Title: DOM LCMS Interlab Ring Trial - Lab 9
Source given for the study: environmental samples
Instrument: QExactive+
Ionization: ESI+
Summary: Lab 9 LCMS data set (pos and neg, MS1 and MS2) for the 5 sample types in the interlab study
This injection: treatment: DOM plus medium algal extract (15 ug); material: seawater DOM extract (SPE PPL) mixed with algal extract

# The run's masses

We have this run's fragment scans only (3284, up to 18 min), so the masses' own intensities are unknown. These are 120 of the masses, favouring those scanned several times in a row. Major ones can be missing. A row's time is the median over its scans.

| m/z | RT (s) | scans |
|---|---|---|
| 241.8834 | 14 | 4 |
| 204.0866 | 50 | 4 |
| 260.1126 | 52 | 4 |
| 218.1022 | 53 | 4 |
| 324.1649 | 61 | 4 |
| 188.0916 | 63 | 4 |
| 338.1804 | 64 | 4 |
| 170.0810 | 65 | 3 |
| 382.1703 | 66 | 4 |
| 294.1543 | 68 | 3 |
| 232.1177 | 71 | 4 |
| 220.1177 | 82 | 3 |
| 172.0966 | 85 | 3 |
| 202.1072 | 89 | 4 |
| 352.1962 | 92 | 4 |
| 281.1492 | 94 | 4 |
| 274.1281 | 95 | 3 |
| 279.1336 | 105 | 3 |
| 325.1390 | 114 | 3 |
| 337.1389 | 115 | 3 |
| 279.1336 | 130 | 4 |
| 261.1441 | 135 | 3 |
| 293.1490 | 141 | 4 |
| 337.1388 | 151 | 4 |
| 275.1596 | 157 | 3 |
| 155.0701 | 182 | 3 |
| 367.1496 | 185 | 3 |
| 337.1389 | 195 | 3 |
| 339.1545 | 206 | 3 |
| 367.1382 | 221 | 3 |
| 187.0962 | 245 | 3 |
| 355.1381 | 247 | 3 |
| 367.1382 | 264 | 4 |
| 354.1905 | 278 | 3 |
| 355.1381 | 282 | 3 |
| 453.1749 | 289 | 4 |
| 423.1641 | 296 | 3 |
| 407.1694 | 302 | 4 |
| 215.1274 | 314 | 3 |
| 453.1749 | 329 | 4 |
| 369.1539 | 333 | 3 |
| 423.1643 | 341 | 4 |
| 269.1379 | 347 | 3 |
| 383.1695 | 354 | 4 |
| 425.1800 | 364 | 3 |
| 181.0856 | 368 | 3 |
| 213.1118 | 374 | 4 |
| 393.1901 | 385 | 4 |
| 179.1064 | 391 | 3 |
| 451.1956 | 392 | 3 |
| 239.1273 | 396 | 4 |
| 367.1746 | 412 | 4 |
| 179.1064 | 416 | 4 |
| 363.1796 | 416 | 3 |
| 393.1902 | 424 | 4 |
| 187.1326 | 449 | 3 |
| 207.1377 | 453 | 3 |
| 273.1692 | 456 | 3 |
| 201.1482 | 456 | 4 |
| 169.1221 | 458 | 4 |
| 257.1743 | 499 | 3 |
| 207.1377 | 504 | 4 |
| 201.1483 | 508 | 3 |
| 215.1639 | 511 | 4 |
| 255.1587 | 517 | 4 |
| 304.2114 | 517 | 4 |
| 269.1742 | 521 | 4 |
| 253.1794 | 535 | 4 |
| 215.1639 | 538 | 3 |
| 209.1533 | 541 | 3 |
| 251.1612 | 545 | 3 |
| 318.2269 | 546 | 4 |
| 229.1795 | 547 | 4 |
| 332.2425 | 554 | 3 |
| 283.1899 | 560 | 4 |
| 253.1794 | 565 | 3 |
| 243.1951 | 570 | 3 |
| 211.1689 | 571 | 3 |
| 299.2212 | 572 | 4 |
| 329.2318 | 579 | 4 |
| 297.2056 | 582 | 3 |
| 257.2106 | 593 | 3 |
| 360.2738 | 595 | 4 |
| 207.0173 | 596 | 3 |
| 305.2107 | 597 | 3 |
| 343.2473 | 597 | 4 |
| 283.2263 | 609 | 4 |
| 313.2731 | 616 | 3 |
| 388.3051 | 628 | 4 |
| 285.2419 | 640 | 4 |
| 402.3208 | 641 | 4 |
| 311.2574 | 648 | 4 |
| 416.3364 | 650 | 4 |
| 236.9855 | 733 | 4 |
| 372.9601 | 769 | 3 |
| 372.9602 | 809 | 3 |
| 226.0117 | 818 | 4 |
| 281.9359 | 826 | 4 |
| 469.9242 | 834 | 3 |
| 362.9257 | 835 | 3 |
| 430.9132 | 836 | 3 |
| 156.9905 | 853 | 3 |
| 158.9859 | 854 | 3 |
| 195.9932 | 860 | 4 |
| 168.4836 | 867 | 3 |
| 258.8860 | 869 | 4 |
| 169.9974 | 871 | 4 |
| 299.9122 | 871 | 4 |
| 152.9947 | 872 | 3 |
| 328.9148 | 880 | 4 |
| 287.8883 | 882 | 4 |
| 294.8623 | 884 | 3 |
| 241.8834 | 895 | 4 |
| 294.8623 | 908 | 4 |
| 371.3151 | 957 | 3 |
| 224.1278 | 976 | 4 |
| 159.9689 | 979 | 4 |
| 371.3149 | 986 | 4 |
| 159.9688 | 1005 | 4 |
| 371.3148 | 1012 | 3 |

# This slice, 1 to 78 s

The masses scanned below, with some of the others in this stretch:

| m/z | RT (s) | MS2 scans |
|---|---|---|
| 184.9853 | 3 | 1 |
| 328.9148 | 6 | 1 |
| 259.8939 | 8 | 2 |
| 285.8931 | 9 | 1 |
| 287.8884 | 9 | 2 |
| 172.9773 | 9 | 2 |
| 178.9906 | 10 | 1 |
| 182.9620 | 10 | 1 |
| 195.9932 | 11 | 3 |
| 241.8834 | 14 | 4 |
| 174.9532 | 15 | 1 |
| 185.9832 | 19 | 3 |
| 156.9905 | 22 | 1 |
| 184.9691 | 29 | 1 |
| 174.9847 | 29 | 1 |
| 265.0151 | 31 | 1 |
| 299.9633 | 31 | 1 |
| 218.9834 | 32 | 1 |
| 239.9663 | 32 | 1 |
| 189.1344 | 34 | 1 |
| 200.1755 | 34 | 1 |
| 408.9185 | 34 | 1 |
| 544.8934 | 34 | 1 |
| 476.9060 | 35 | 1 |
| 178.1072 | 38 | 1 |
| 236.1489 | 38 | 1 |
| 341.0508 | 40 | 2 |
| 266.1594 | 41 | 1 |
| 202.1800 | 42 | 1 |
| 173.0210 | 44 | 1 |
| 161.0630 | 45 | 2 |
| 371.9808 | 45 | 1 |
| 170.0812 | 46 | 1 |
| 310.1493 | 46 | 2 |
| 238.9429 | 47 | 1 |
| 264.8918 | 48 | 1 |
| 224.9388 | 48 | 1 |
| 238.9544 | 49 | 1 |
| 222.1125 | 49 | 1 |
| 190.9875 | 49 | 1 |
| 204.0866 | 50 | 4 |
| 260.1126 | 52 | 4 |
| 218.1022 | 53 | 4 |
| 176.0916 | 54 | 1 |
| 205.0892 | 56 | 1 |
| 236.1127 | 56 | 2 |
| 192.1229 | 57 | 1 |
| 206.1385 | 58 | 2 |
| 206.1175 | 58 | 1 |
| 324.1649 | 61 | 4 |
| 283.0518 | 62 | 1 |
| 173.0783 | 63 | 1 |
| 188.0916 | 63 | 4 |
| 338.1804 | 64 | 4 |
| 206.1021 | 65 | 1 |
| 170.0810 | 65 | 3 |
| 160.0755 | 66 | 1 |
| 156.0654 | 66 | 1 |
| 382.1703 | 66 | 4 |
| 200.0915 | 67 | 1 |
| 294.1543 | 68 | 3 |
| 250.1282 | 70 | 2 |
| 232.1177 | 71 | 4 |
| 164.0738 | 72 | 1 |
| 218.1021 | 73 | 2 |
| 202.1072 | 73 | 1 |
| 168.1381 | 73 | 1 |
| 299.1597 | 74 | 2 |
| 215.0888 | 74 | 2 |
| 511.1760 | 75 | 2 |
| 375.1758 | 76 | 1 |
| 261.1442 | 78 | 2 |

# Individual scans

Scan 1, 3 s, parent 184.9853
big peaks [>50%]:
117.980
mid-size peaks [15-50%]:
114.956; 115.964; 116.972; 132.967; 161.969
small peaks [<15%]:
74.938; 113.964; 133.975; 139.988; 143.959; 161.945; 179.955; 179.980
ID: Reads as inorganic or metal-containing ion. Confidence 0.80.

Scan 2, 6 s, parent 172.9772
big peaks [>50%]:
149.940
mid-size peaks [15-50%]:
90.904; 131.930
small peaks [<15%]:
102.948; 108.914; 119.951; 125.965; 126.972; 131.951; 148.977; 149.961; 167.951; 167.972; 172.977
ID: Reads as inorganic or metal-containing ion. Confidence 0.80.

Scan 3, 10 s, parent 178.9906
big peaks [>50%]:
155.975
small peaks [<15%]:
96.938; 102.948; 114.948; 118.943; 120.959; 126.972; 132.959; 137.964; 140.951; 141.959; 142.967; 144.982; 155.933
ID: Reads as inorganic or metal-containing ion. Confidence 0.80.

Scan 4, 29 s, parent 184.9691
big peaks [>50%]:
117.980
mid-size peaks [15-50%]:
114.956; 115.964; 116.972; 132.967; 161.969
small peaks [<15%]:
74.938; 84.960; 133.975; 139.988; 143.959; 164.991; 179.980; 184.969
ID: Reads as inorganic or metal-containing ion. Confidence 0.80.

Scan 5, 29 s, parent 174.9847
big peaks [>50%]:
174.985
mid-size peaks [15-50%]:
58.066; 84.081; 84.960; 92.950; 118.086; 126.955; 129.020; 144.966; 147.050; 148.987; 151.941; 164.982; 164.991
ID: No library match. No confident formula.

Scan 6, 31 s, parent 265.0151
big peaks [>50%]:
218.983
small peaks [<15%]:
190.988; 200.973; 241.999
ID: Reads as metal adduct ion. Confidence 0.66.

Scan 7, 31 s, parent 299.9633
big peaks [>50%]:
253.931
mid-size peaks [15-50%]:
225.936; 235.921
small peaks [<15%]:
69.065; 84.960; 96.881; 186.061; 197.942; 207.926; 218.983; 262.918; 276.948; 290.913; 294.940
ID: Reads as inorganic or metal-containing ion. Confidence 0.80.

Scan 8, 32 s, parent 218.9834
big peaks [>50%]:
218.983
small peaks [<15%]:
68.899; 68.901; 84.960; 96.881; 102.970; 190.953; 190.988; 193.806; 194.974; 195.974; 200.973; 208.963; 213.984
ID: Reads as inorganic or metal-containing ion. Confidence 0.80.

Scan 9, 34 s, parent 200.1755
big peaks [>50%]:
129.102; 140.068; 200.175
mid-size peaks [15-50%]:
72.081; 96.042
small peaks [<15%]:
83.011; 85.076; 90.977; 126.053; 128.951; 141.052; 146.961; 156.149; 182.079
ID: Ion formula probably C10H22N3O+.

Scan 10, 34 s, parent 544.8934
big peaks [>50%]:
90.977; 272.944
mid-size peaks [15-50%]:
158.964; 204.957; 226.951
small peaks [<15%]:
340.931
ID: Reads as inorganic or metal-containing ion. Confidence 0.80.

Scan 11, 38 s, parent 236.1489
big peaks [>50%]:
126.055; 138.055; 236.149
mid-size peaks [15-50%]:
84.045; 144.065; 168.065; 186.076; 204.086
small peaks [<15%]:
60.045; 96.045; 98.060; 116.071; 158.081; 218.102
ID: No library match. No confident formula. Fragments with one fitting formula: 116.071 C5H10NO2+.

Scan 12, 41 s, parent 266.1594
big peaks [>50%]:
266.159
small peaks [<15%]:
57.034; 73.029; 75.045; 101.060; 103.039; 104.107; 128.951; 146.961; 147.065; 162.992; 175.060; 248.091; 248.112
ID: Ion formula probably C11H24NO6+. Confidence 0.72.
Peaks: 57.034 C3H5O+ | 73.029 C3H5O2+ | 75.045 C3H7O2+ | 101.060 C5H9O2+ | 103.039 C4H7O3+ | 104.107 C5H14NO+ | 147.065 C6H11O4+ | 266.159 precursor

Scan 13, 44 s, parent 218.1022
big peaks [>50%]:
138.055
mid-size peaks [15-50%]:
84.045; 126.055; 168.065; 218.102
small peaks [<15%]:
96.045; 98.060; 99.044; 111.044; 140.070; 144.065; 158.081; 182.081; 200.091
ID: The ion is C9H16NO5+. Possibly formed in the source. Confidence 1.00.
Peaks: 84.045 C4H6NO+ | 96.045 C5H6NO+ | 98.060 C5H8NO+ | 99.044 C5H7O2+ | 111.044 C6H7O2+ | 126.055 C6H8NO2+ (C3H8O3 lost) | 138.055 C7H8NO2+ | 140.070 C7H10NO2+ (C2H6O3 lost) | 144.065 C6H10NO3+ (C3H6O2 lost) | 158.081 C7H12NO3+ (C2H4O2 lost) | 168.065 C8H10NO3+ | 182.081 C9H12NO3+ (2 H2O lost) | 200.091 C9H14NO4+ (H2O lost) | 218.102 precursor

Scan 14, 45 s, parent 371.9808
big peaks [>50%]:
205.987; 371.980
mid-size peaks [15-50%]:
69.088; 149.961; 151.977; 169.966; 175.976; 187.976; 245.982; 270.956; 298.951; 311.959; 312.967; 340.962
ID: Reads as inorganic or metal-containing ion. Confidence 0.80.

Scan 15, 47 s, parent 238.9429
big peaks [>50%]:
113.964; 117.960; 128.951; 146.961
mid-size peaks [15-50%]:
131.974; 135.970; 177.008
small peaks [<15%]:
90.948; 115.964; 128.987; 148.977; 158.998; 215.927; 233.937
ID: Reads as inorganic or metal-containing ion. Confidence 0.80.

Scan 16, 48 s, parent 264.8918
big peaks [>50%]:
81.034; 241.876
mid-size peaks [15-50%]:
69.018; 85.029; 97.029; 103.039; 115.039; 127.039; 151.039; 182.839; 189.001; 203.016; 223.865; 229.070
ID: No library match. No confident formula.

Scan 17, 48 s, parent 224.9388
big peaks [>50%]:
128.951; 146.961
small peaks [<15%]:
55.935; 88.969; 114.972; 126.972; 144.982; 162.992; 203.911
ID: Reads as inorganic or metal-containing ion. Confidence 0.80.

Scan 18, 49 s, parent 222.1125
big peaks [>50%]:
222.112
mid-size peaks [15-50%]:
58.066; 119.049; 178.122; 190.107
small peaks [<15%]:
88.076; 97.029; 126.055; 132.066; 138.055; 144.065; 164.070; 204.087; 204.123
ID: Ion formula probably C12H16NO3+. Confidence 0.61.
Peaks: 58.066 C3H8N+ | 88.076 C4H10NO+ | 97.029 C5H5O2+ | 119.049 C8H7O+ | 126.055 C6H8NO2+ (C6H8O lost) | 132.066 C5H10NO3+ (C7H6 lost) | 138.055 C7H8NO2+ (C5H8O lost) | 144.065 C6H10NO3+ (C6H6 lost) | 164.070 C9H10NO2+ (C3H6O lost) | 178.122 C11H16NO+ (CO2 lost) | 222.112 precursor

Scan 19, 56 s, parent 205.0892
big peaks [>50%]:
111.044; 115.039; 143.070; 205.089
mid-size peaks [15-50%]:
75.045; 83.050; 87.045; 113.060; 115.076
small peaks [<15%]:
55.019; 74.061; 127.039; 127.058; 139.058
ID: Ion formula probably C9H17O3S+. Confidence 0.60.
Chance of each structure for C9H17O3S [M]+: 0.14 COC(=O)CCC(=O)CC[S+](C)C (in silico) | 0.86 other
Peaks: 55.019 C3H3O+ | 75.045 C3H7O2+ | 83.050 C5H7O+ | 87.045 C4H7O2+ | 111.044 C6H7O2+ | 113.060 C6H9O2+ (C3H8OS lost) | 115.039 C5H7O3+ (C4H10S lost) | 115.076 C6H11O2+ (C3H6OS lost) | 127.039 C6H7O3+ | 127.058 C7H11S+ (C2H6O3 lost) | 139.058 C8H11S+ | 143.070 C7H11O3+ (C2H6S lost) | 205.089 precursor

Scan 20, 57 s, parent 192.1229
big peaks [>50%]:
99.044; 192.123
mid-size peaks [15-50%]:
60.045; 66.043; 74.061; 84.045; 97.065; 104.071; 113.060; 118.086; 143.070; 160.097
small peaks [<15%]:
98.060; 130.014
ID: Ion C8H18NO4+, likely [M+H]+ of C8H17NO4; structure open. Confidence 0.87.
Peaks: 60.045 C2H6NO+ | 74.061 C3H8NO+ | 84.045 C4H6NO+ | 97.065 C6H9O+ | 98.060 C5H8NO+ | 99.044 C5H7O2+ | 104.071 C4H10NO2+ (C4H8O2 lost) | 113.060 C6H9O2+ | 118.086 C5H12NO2+ (C3H6O2 lost) | 143.070 C7H11O3+ | 160.097 C7H14NO3+ (CH4O lost) | 192.123 precursor

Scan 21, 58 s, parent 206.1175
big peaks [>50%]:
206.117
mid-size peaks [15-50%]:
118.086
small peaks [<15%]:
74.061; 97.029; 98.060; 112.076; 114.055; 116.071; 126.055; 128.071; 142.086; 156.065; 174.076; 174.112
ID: Ion formula probably C12H16NO2+. Confidence 0.84.
Peaks: 74.061 C3H8NO+ | 97.029 C5H5O2+ | 98.060 C5H8NO+ | 112.076 C6H10NO+ (C6H6O lost) | 114.055 C5H8NO2+ (C7H8 lost) | 116.071 C5H10NO2+ (C7H6 lost) | 118.086 C5H12NO2+ (C7H4 lost) | 126.055 C6H8NO2+ (C6H8 lost) | 128.071 C6H10NO2+ (C6H6 lost) | 142.086 C7H12NO2+ (C5H4 lost) | 206.117 precursor

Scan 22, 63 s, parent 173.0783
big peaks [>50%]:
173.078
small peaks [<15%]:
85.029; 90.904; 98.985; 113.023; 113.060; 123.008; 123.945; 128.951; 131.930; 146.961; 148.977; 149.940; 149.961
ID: Reads as inorganic or metal-containing ion. A better scan would help confirm this. Confidence 0.78.

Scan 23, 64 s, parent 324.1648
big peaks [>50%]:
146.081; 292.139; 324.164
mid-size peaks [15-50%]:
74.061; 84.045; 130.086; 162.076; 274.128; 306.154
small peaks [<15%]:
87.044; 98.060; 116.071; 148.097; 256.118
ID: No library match. No confident formula. Mass differences fit CH4O to 292.139. Fragments with one fitting formula: 130.086 C6H12NO2+, 116.071 C5H10NO2+, 98.060 C5H8NO+, 87.044 C4H7O2+, 84.045 C4H6NO+, 74.061 C3H8NO+. Possible markers: 84.045 (glutamate or glutamine fragment).

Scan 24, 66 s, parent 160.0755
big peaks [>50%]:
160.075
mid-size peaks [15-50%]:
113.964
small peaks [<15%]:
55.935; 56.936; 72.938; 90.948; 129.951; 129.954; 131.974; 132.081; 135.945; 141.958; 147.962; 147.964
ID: Ion formula probably C10H10NO+. This spectrum alone may not be enough to confirm it.

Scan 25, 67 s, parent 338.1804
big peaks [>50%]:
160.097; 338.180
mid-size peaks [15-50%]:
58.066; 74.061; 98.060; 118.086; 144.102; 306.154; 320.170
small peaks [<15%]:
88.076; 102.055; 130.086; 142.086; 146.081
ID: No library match. No confident formula. Mass differences fit H2O to 320.170, CH4O to 306.154. Fragments with one fitting formula: 144.102 C7H14NO2+, 142.086 C7H12NO2+, 130.086 C6H12NO2+, 118.086 C5H12NO2+, 102.055 C4H8NO2+, 98.060 C5H8NO+, 88.076 C4H10NO+, 74.061 C3H8NO+.

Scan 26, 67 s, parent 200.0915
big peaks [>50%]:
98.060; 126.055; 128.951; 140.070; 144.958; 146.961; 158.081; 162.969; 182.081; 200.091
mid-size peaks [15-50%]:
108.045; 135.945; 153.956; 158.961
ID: The ion is C9H14NO4+. Possibly formed in the source. Confidence 1.00.
Peaks: 98.060 C5H8NO+ | 108.045 C6H6NO+ (C3H8O3 lost) | 126.055 C6H8NO2+ (C3H6O2 lost) | 140.070 C7H10NO2+ (C2H4O2 lost) | 158.081 C7H12NO3+ (C2H2O lost) | 182.081 C9H12NO3+ (H2O lost) | 200.091 precursor

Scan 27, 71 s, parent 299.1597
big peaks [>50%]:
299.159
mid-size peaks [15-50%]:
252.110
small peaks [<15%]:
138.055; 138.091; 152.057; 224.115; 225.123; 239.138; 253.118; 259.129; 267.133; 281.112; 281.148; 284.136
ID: Ion C14H23N2O5+, likely [M+H]+ of C14H22N2O5; structure open.

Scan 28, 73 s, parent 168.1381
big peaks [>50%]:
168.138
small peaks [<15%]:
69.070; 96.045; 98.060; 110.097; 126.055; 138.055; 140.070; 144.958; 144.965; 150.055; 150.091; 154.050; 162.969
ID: Ion formula probably C10H18NO+.

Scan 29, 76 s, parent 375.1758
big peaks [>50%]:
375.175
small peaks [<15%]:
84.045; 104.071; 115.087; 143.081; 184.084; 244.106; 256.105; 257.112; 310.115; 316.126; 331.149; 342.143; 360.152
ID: Ion C16H27N2O8+, likely [M+H]+ of C16H26N2O8; structure open.

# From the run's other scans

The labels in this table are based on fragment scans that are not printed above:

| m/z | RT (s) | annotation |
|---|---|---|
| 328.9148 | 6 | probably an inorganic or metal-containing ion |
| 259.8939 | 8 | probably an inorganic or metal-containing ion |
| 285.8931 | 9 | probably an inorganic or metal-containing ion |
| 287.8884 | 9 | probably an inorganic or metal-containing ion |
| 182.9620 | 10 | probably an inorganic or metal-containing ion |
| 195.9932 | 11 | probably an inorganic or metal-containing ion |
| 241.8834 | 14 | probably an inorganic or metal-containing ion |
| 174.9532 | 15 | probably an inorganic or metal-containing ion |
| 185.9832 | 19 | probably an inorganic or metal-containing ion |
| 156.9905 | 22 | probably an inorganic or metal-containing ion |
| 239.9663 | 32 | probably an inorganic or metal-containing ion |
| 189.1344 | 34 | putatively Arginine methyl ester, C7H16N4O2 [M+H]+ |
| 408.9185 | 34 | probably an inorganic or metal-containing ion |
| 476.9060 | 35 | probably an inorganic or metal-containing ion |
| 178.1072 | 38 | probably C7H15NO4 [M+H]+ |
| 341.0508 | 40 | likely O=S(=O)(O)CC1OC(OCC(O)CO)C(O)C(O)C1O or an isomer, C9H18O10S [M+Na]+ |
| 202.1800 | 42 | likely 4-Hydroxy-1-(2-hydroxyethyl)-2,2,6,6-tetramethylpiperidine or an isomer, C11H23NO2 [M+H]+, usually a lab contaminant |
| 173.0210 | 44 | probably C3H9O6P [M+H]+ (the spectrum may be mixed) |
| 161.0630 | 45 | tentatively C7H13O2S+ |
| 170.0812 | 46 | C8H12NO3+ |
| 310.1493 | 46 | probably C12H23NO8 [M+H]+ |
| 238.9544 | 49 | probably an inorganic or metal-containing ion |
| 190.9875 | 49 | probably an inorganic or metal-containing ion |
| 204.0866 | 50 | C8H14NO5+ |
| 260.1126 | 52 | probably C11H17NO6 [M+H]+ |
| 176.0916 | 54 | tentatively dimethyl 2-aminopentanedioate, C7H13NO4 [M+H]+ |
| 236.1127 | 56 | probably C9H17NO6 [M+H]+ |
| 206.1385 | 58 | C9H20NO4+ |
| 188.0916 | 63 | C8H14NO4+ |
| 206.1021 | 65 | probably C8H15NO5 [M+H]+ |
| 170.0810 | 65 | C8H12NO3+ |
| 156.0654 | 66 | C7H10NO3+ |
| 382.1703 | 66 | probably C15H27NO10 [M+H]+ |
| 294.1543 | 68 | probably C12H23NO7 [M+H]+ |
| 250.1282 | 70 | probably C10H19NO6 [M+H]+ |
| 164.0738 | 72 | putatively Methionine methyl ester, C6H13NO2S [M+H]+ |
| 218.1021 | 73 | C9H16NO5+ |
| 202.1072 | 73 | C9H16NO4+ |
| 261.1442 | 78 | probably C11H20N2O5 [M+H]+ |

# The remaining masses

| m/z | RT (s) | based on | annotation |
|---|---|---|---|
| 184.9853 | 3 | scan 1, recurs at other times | probably an inorganic or metal-containing ion (perhaps background, or a peak's tail) |
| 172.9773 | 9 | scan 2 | probably an inorganic or metal-containing ion |
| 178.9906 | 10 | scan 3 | probably an inorganic or metal-containing ion |
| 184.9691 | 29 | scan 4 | probably an inorganic or metal-containing ion |
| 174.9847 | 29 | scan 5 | unknown |
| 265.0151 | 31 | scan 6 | probably a metal adduct ion |
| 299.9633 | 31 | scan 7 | probably an inorganic or metal-containing ion |
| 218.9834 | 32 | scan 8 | probably an inorganic or metal-containing ion |
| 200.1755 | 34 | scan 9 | tentatively C10H22N3O+ |
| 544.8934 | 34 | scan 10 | probably an inorganic or metal-containing ion |
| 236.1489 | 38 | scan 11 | unknown |
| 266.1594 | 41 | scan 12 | tentatively C11H24NO6+ |
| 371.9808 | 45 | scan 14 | probably an inorganic or metal-containing ion |
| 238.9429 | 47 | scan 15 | probably an inorganic or metal-containing ion |
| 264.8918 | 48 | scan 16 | unknown |
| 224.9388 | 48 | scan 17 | probably an inorganic or metal-containing ion |
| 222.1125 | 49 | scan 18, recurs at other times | tentatively C12H16NO3+ (perhaps background, or a peak's tail) |
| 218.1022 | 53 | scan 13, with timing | probably [M+H-H2O]+ of the molecule that gives 236.1127 (C9H17NO6) |
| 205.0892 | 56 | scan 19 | tentatively C9H17O3S+ |
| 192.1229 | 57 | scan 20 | probably C8H17NO4 [M+H]+ |
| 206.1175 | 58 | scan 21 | tentatively C12H16NO2+ |
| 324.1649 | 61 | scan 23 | unknown |
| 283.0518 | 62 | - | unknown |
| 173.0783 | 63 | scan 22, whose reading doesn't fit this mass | unknown |
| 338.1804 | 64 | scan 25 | unknown |
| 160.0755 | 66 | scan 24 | tentatively C10H10NO+ |
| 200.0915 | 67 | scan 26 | C9H14NO4+ |
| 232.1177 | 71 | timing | probably [M+H-H2O]+ of the molecule that gives 250.1282 (C10H19NO6) |
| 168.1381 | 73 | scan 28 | tentatively C10H18NO+ |
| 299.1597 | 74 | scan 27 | probably C14H22N2O5 [M+H]+ |
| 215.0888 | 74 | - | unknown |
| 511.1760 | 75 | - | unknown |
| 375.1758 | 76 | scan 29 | probably C16H26N2O8 [M+H]+ |

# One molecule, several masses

- At 56 s, 2 masses probably come from one molecule, C9H17NO6: 236.1127 [M+H]+ and 218.1022 [M+H-H2O]+.
- At 70 s, 2 masses probably come from one molecule, C10H19NO6: 250.1282 [M+H]+ and 232.1177 [M+H-H2O]+.